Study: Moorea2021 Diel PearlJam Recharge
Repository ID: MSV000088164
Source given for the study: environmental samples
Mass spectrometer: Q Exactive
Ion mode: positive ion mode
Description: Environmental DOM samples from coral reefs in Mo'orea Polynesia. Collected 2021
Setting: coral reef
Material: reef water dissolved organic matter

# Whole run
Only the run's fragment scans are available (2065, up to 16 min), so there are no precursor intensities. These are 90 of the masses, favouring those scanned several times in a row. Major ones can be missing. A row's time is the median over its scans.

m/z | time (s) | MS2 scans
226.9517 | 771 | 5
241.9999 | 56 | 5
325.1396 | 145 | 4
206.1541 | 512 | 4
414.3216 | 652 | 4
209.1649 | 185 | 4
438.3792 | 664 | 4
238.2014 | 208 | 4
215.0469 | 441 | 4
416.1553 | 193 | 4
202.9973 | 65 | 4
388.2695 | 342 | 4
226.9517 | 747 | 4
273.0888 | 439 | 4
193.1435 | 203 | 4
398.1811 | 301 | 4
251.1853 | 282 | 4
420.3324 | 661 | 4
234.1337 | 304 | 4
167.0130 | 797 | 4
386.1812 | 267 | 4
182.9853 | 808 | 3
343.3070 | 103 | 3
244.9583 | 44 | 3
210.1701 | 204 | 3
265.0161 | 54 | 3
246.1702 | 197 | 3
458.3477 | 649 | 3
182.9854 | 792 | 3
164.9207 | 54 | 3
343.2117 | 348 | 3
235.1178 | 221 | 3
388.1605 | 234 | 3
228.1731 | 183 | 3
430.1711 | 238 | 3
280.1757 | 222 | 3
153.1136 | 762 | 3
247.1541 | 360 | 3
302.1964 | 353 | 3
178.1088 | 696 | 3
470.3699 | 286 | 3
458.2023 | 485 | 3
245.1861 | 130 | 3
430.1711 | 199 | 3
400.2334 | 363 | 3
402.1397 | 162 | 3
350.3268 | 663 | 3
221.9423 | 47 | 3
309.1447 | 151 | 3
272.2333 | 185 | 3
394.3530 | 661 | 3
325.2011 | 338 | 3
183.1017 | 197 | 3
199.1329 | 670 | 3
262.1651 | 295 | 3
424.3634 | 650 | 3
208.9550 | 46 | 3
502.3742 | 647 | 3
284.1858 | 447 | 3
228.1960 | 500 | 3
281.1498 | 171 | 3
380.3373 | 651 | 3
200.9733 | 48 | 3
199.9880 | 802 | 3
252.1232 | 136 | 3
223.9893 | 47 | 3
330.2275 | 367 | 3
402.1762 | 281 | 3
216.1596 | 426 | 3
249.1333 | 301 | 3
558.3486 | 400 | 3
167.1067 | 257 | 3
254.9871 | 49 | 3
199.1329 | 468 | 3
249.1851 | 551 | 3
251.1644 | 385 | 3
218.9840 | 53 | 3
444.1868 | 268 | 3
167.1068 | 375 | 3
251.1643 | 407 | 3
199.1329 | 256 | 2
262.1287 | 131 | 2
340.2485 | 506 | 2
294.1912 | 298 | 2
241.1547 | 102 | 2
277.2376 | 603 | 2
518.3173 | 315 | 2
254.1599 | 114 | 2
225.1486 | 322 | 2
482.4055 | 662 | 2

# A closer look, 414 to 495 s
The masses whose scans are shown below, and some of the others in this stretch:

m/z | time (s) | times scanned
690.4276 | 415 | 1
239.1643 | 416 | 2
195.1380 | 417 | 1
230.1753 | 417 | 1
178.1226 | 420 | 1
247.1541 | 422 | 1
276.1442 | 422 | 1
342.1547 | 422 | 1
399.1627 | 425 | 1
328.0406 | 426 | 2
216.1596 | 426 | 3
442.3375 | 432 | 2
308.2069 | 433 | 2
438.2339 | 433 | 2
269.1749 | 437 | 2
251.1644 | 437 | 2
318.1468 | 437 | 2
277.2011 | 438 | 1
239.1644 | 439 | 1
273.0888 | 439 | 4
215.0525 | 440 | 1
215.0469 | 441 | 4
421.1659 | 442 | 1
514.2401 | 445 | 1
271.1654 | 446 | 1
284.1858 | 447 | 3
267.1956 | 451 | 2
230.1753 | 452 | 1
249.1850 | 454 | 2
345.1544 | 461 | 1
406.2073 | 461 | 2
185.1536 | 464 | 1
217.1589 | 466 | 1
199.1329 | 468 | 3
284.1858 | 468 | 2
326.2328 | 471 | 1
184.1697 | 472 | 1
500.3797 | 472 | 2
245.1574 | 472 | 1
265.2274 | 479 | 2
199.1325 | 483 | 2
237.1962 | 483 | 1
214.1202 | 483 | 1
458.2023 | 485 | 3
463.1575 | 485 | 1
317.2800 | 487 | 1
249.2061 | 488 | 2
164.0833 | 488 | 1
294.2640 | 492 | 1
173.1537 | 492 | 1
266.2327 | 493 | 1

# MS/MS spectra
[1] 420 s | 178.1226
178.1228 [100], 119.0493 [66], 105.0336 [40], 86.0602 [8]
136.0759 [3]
C11H16NO+; most likely C11H15NO as [M+H]+. No structure assigned.
Fragment ions: 178.1228 precursor; 136.0759 C8H10NO+; 119.0493 C8H7O+; 105.0336 C7H5O+; 86.0602 C4H8NO+

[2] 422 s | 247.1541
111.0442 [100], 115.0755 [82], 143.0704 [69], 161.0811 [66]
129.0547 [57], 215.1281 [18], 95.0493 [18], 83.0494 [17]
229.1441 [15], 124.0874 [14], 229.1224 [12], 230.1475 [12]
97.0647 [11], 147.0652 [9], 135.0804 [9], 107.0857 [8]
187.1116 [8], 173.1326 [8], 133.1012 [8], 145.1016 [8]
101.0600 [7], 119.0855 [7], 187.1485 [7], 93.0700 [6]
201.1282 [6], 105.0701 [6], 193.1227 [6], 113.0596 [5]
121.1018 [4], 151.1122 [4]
C12H23O5+; most likely C12H22O5 as [M+H]+. No structure assigned.
Fragment ions: 229.1441 C12H21O4+; 215.1281 C11H19O4+; 193.1227 C12H17O2+; 161.0811 C7H13O4+; 151.1122 C10H15O+; 147.0652 C6H11O4+; 145.1016 C11H13+; 143.0704 C7H11O3+; 135.0804 C9H11O+; 133.1012 C10H13+; 129.0547 C6H9O3+; 121.1018 C9H13+; 119.0855 C9H11+; 115.0755 C6H11O2+; 113.0596 C6H9O2+; 111.0442 C6H7O2+; 107.0857 C8H11+; 105.0701 C8H9+; 101.0600 C5H9O2+; 97.0647 C6H9O+; 95.0493 C6H7O+; 93.0700 C7H9+; 83.0494 C5H7O+

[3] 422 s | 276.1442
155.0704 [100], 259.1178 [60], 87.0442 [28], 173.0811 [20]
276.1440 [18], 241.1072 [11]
The ion is C12H22NO6+.
Fragment ions: 276.1440 precursor; 259.1178 C12H19O6+; 241.1072 C12H17O5+; 173.0811 C8H13O4+; 155.0704 C8H11O3+; 87.0442 C4H7O2+

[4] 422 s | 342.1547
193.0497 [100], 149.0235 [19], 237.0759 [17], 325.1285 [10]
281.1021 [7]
C16H24NO7+; most likely C16H20O7 as [M+NH4]+. No structure assigned.
Fragment ions: 325.1285 C16H21O7+; 281.1021 C14H17O6+; 237.0759 C12H13O5+; 193.0497 C10H9O4+; 149.0235 C8H5O3+
Structure candidates for C16H20O7 [M+NH4]+, most likely first: O=C1OCCOCCOCCOCCOC(=O)c2cccc1c2 (27%); O=C1OCCOCCOCCOCCOC(=O)c2ccccc21 (8%); O=C1OCCOCCOCCOCCOC(=O)c2ccc1cc2 (4%); other (61%)

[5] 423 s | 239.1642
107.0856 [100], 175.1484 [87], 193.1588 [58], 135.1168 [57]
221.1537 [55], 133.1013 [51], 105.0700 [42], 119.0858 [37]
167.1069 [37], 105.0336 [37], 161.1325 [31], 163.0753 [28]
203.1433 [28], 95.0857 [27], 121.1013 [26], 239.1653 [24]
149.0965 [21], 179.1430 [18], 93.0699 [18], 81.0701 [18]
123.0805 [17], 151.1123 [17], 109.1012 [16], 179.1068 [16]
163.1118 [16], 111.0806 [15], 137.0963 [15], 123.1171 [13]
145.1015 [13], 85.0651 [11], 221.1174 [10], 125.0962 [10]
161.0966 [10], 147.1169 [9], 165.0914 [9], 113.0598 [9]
C14H23O3+; most likely C14H22O3 as [M+H]+. No structure assigned.
Fragment ions: 239.1653 precursor; 221.1537 C14H21O2+; 203.1433 C14H19O+; 193.1588 C13H21O+; 179.1430 C12H19O+; 179.1068 C11H15O2+; 175.1484 C13H19+; 167.1069 C10H15O2+; 165.0914 C10H13O2+; 163.1118 C11H15O+; 161.1325 C12H17+; 161.0966 C11H13O+; 151.1123 C10H15O+; 149.0965 C10H13O+; 147.1169 C11H15+; 145.1015 C11H13+; 137.0963 C9H13O+; 135.1168 C10H15+; 133.1013 C10H13+; 125.0962 C8H13O+; 123.1171 C9H15+; 123.0805 C8H11O+; 121.1013 C9H13+; 119.0858 C9H11+; 113.0598 C6H9O2+; 111.0806 C7H11O+; 109.1012 C8H13+; 107.0856 C8H11+; 105.0700 C8H9+; 105.0336 C7H5O+; 95.0857 C7H11+; 93.0699 C7H9+; 85.0651 C5H9O+; 81.0701 C6H9+

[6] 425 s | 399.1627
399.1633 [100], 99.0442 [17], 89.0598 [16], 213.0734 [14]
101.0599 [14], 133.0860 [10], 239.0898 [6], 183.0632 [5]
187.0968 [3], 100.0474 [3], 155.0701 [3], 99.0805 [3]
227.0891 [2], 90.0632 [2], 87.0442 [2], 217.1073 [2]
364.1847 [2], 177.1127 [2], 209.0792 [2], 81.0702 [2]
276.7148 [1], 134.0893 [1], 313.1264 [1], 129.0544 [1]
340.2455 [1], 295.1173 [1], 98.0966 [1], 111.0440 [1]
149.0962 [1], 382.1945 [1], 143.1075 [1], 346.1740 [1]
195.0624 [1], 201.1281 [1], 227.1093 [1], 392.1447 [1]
C17H28NaO9+; most likely C17H28O9 as [M+Na]+. No structure assigned.
Fragment ions: 399.1633 precursor; 313.1264 C13H22NaO7+; 295.1173 C15H19O6+; 239.0898 C10H16NaO5+; 227.0891 C9H16NaO5+; 217.1073 C10H17O5+; 213.0734 C8H14NaO5+; 209.0792 C9H14NaO4+; 201.1281 C14H17O+; 195.0624 C8H12NaO4+; 187.0968 C9H15O4+; 183.0632 C7H12NaO4+; 177.1127 C8H17O4+; 155.0701 C8H11O3+; 149.0962 C10H13O+; 143.1075 C8H15O2+; 133.0860 C6H13O3+; 129.0544 C6H9O3+; 111.0440 C6H7O2+; 101.0599 C5H9O2+; 99.0805 C6H11O+; 99.0442 C5H7O2+; 89.0598 C4H9O2+; 87.0442 C4H7O2+; 81.0702 C6H9+

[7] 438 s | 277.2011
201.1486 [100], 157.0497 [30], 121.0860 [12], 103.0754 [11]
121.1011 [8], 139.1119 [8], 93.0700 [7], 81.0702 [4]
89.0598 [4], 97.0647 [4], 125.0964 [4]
C14H29O5+; most likely C14H28O5 as [M+H]+. No structure assigned.
Fragment ions: 201.1486 C11H21O3+; 139.1119 C9H15O+; 125.0964 C8H13O+; 121.1011 C9H13+; 121.0860 C5H13O3+; 103.0754 C5H11O2+; 97.0647 C6H9O+; 93.0700 C7H9+; 89.0598 C4H9O2+; 81.0702 C6H9+
Structure candidates for C14H28O5 [M+H]+, most likely first: COCCOCCOC(=O)CCCCCCCCO (in silico) (13%); other (87%)

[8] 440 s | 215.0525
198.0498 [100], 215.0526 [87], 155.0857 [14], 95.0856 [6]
Best ion formula, uncertain: C13H11OS+.
Fragment ions: 215.0526 precursor; 198.0498 C13H10S+•; 155.0857 C12H11+
Structure candidates for C13H10OS [M+H]+, most likely first: 9H-thioxanthene 10-oxide, O=S1c2ccccc2Cc2ccccc21 (22%); 1-methyldibenzothiophene 5-oxide, Cc1cccc2c1-c1ccccc1S2=O (4%); other (74%)

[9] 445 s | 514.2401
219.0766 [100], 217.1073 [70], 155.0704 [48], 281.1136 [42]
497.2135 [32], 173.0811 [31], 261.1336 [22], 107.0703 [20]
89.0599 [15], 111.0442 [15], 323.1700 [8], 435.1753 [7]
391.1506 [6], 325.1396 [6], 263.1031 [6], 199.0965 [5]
Best ion formula, uncertain: C23H36N3O10+.
Fragment ions: 497.2135 C23H33N2O10+; 325.1396 C15H21N2O6+; 323.1700 C14H27O8+; 281.1136 C13H17N2O5+; 263.1031 C13H15N2O4+; 261.1336 C12H21O6+; 219.0766 C11H11N2O3+; 217.1073 C10H17O5+; 199.0965 C10H15O4+; 173.0811 C8H13O4+; 155.0704 C8H11O3+; 111.0442 C6H7O2+; 107.0703 C4H11O3+; 89.0599 C4H9O2+

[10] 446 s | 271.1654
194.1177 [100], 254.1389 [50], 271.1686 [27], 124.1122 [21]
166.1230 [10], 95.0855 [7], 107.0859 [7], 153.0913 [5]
C13H23N2O4+; most likely C13H19NO4 as [M+NH4]+. No structure assigned.
Fragment ions: 271.1686 precursor; 254.1389 C13H20NO4+; 194.1177 C11H16NO2+; 166.1230 C10H16NO+; 153.0913 C9H13O2+; 124.1122 C8H14N+; 107.0859 C8H11+; 95.0855 C7H11+

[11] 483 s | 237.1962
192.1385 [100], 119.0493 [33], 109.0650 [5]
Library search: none. Ranked ion formulas (unconfirmed): C14H25N2O+, score 0.87. The first would be C14H24N2O as [M+H]+. Under C14H25N2O+: fragments: 192.1385 C12H18NO+, 119.0493 C8H7O+, 109.0650 C7H9O+. Precursor loses C2H7N to 192.1385.

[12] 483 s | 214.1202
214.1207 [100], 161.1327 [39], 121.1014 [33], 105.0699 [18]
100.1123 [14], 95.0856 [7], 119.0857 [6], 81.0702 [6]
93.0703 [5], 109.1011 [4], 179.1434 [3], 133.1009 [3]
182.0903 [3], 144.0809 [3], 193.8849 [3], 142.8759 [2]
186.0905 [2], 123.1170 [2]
Best ion formula, uncertain: C12H17NNaO+.
Fragment ions: 214.1207 precursor; 161.1327 C12H17+; 144.0809 C10H10N+; 133.1009 C10H13+; 123.1170 C9H15+; 121.1014 C9H13+; 119.0857 C9H11+; 109.1011 C8H13+; 105.0699 C8H9+; 100.1123 C6H14N+; 95.0856 C7H11+; 93.0703 C7H9+; 81.0702 C6H9+

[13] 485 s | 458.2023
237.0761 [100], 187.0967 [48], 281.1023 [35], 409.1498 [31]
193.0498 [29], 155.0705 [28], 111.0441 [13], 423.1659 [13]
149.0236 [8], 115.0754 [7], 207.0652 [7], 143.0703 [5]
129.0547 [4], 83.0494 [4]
C21H32NO10+; most likely C21H28O10 as [M+NH4]+. No structure assigned.
Fragment ions: 423.1659 C21H27O9+; 409.1498 C20H25O9+; 281.1023 C14H17O6+; 237.0761 C12H13O5+; 207.0652 C11H11O4+; 193.0498 C10H9O4+; 187.0967 C9H15O4+; 155.0705 C8H11O3+; 149.0236 C8H5O3+; 143.0703 C7H11O3+; 129.0547 C6H9O3+; 115.0754 C6H11O2+; 111.0441 C6H7O2+; 83.0494 C5H7O+

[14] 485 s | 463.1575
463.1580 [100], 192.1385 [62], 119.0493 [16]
Elutes with scan 13, and the two masses fit one molecule, C21H28O10, as [M+NH4]+ there and [M+Na]+ here. So this ion is probably C21H28NaO10+.

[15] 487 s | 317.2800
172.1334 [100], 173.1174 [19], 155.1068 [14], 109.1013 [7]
Best ion formula, uncertain: C17H37N2O3+. Another ion of the same compound would help confirm this.
Fragment ions: 173.1174 C9H17O3+; 172.1334 C9H18NO2+; 155.1068 C9H15O2+; 109.1013 C8H13+

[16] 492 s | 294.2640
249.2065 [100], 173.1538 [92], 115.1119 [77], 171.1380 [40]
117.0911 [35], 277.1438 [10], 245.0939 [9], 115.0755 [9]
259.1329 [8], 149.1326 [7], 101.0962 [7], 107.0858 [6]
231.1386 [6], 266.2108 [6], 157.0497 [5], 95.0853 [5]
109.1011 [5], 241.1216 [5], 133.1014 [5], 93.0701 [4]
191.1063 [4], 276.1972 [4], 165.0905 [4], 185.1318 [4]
C15H36NO4+; most likely C15H32O4 as [M+NH4]+. No structure assigned.
Fragment ions: 249.2065 C13H29O4+; 149.1326 C11H17+; 133.1014 C10H13+; 117.0911 C6H13O2+; 115.1119 C7H15O+; 115.0755 C6H11O2+; 109.1011 C8H13+; 107.0858 C8H11+; 101.0962 C6H13O+; 95.0853 C7H11+; 93.0701 C7H9+
Structure candidates for C15H32O4 [M+NH4]+, most likely first: 1-[2-[2-(2-ethoxypropoxy)propoxy]propoxy]butane, CCCCOCC(C)OCC(C)OCC(C)OCC (11%); other (89%)

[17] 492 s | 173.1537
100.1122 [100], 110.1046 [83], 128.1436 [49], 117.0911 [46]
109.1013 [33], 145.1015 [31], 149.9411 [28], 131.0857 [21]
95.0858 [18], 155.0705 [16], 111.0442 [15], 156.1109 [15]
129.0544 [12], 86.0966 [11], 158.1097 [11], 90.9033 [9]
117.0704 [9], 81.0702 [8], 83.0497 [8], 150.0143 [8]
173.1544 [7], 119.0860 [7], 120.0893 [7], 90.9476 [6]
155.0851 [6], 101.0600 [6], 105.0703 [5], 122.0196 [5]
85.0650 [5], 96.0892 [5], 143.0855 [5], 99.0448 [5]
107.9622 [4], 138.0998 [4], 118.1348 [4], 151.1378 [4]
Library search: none. No formula scored well. Precursor loses C4H8 to 117.0911. Small ions: 128.1436 C8H18N+, 117.0911 C6H13O2+, 101.0600 C5H9O2+, 100.1122 C6H14N+, 85.0650 C5H9O+.

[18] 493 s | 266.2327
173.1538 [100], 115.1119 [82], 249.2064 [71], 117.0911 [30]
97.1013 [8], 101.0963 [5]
[M+NH4]+ of C13H28O4, probably Tri(propylene glycol) butyl ether, CCCCOCC(C)OCC(C)OCC(C)O.
Fragment ions: 249.2064 C13H29O4+; 173.1538 C10H21O2+ (*C(C)COC(C)COCCCC); 117.0911 C6H13O2+ (*CC(C)OCC(C)O); 115.1119 C7H15O+ (*C(C)COCCCC); 101.0963 C6H13O+; 97.1013 C7H13+
Structure candidates for C13H28O4 [M+NH4]+, most likely first: Tri(propylene glycol) butyl ether, CCCCOCC(C)OCC(C)OCC(C)O (71%); 3-[3-(3-butoxypropoxy)propoxy]propan-1-ol, CCCCOCCCOCCCOCCCO (8%); other (21%)

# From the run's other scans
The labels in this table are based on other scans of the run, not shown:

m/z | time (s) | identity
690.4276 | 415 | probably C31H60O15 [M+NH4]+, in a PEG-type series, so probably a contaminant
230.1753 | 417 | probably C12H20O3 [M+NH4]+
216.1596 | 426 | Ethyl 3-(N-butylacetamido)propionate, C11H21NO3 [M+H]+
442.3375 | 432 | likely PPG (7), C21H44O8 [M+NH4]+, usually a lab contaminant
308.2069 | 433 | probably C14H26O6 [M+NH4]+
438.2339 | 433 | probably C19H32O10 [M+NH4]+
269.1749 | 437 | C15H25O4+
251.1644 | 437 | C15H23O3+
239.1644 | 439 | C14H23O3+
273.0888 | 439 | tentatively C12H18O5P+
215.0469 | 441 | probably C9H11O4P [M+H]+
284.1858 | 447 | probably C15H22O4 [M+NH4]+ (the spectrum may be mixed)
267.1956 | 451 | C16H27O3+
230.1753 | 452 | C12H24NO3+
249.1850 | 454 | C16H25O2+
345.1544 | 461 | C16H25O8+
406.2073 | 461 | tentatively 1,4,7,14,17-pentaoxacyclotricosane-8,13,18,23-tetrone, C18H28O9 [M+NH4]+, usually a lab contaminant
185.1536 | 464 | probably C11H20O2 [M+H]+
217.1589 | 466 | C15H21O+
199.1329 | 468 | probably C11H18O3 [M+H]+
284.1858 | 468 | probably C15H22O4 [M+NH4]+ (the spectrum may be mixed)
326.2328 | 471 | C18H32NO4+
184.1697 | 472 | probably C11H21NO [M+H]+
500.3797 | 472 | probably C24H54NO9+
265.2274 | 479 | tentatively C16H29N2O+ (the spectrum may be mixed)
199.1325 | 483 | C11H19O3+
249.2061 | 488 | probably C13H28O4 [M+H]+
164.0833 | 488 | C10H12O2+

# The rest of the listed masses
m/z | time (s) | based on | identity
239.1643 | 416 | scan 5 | probably C14H22O3 [M+H]+
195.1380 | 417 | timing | probably [M+H-H2O]+ of the molecule that gives 230.1753 (C12H20O3)
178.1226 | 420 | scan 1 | probably C11H15NO [M+H]+
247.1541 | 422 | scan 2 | probably C12H22O5 [M+H]+
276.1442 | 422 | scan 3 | C12H22NO6+
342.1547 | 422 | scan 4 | probably C16H20O7 [M+NH4]+
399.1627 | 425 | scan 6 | probably C17H28O9 [M+Na]+
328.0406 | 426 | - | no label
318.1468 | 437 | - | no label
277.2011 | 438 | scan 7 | probably C14H28O5 [M+H]+
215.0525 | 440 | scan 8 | tentatively C13H11OS+
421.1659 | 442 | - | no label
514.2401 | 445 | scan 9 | tentatively C23H36N3O10+
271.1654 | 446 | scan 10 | probably C13H19NO4 [M+NH4]+
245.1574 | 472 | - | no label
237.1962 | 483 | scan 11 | no label
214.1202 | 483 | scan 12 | tentatively C12H17NNaO+
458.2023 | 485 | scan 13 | probably C21H28O10 [M+NH4]+
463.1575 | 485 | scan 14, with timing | probably [M+Na]+ of the molecule that gives 458.2023 (C21H28O10)
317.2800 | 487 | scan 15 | tentatively C17H37N2O3+
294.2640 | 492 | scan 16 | probably C15H32O4 [M+NH4]+
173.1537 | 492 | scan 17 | no label
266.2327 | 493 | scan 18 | likely Tri(propylene glycol) butyl ether, C13H28O4 [M+NH4]+, usually a lab contaminant

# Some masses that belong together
- At 417 s, 2 masses probably come from one molecule, C12H20O3: 230.1753 [M+NH4]+ and 195.1380 [M+H-H2O]+.
- At 485 s, 2 masses probably come from one molecule, C21H28O10: 458.2023 [M+NH4]+ and 463.1575 [M+Na]+.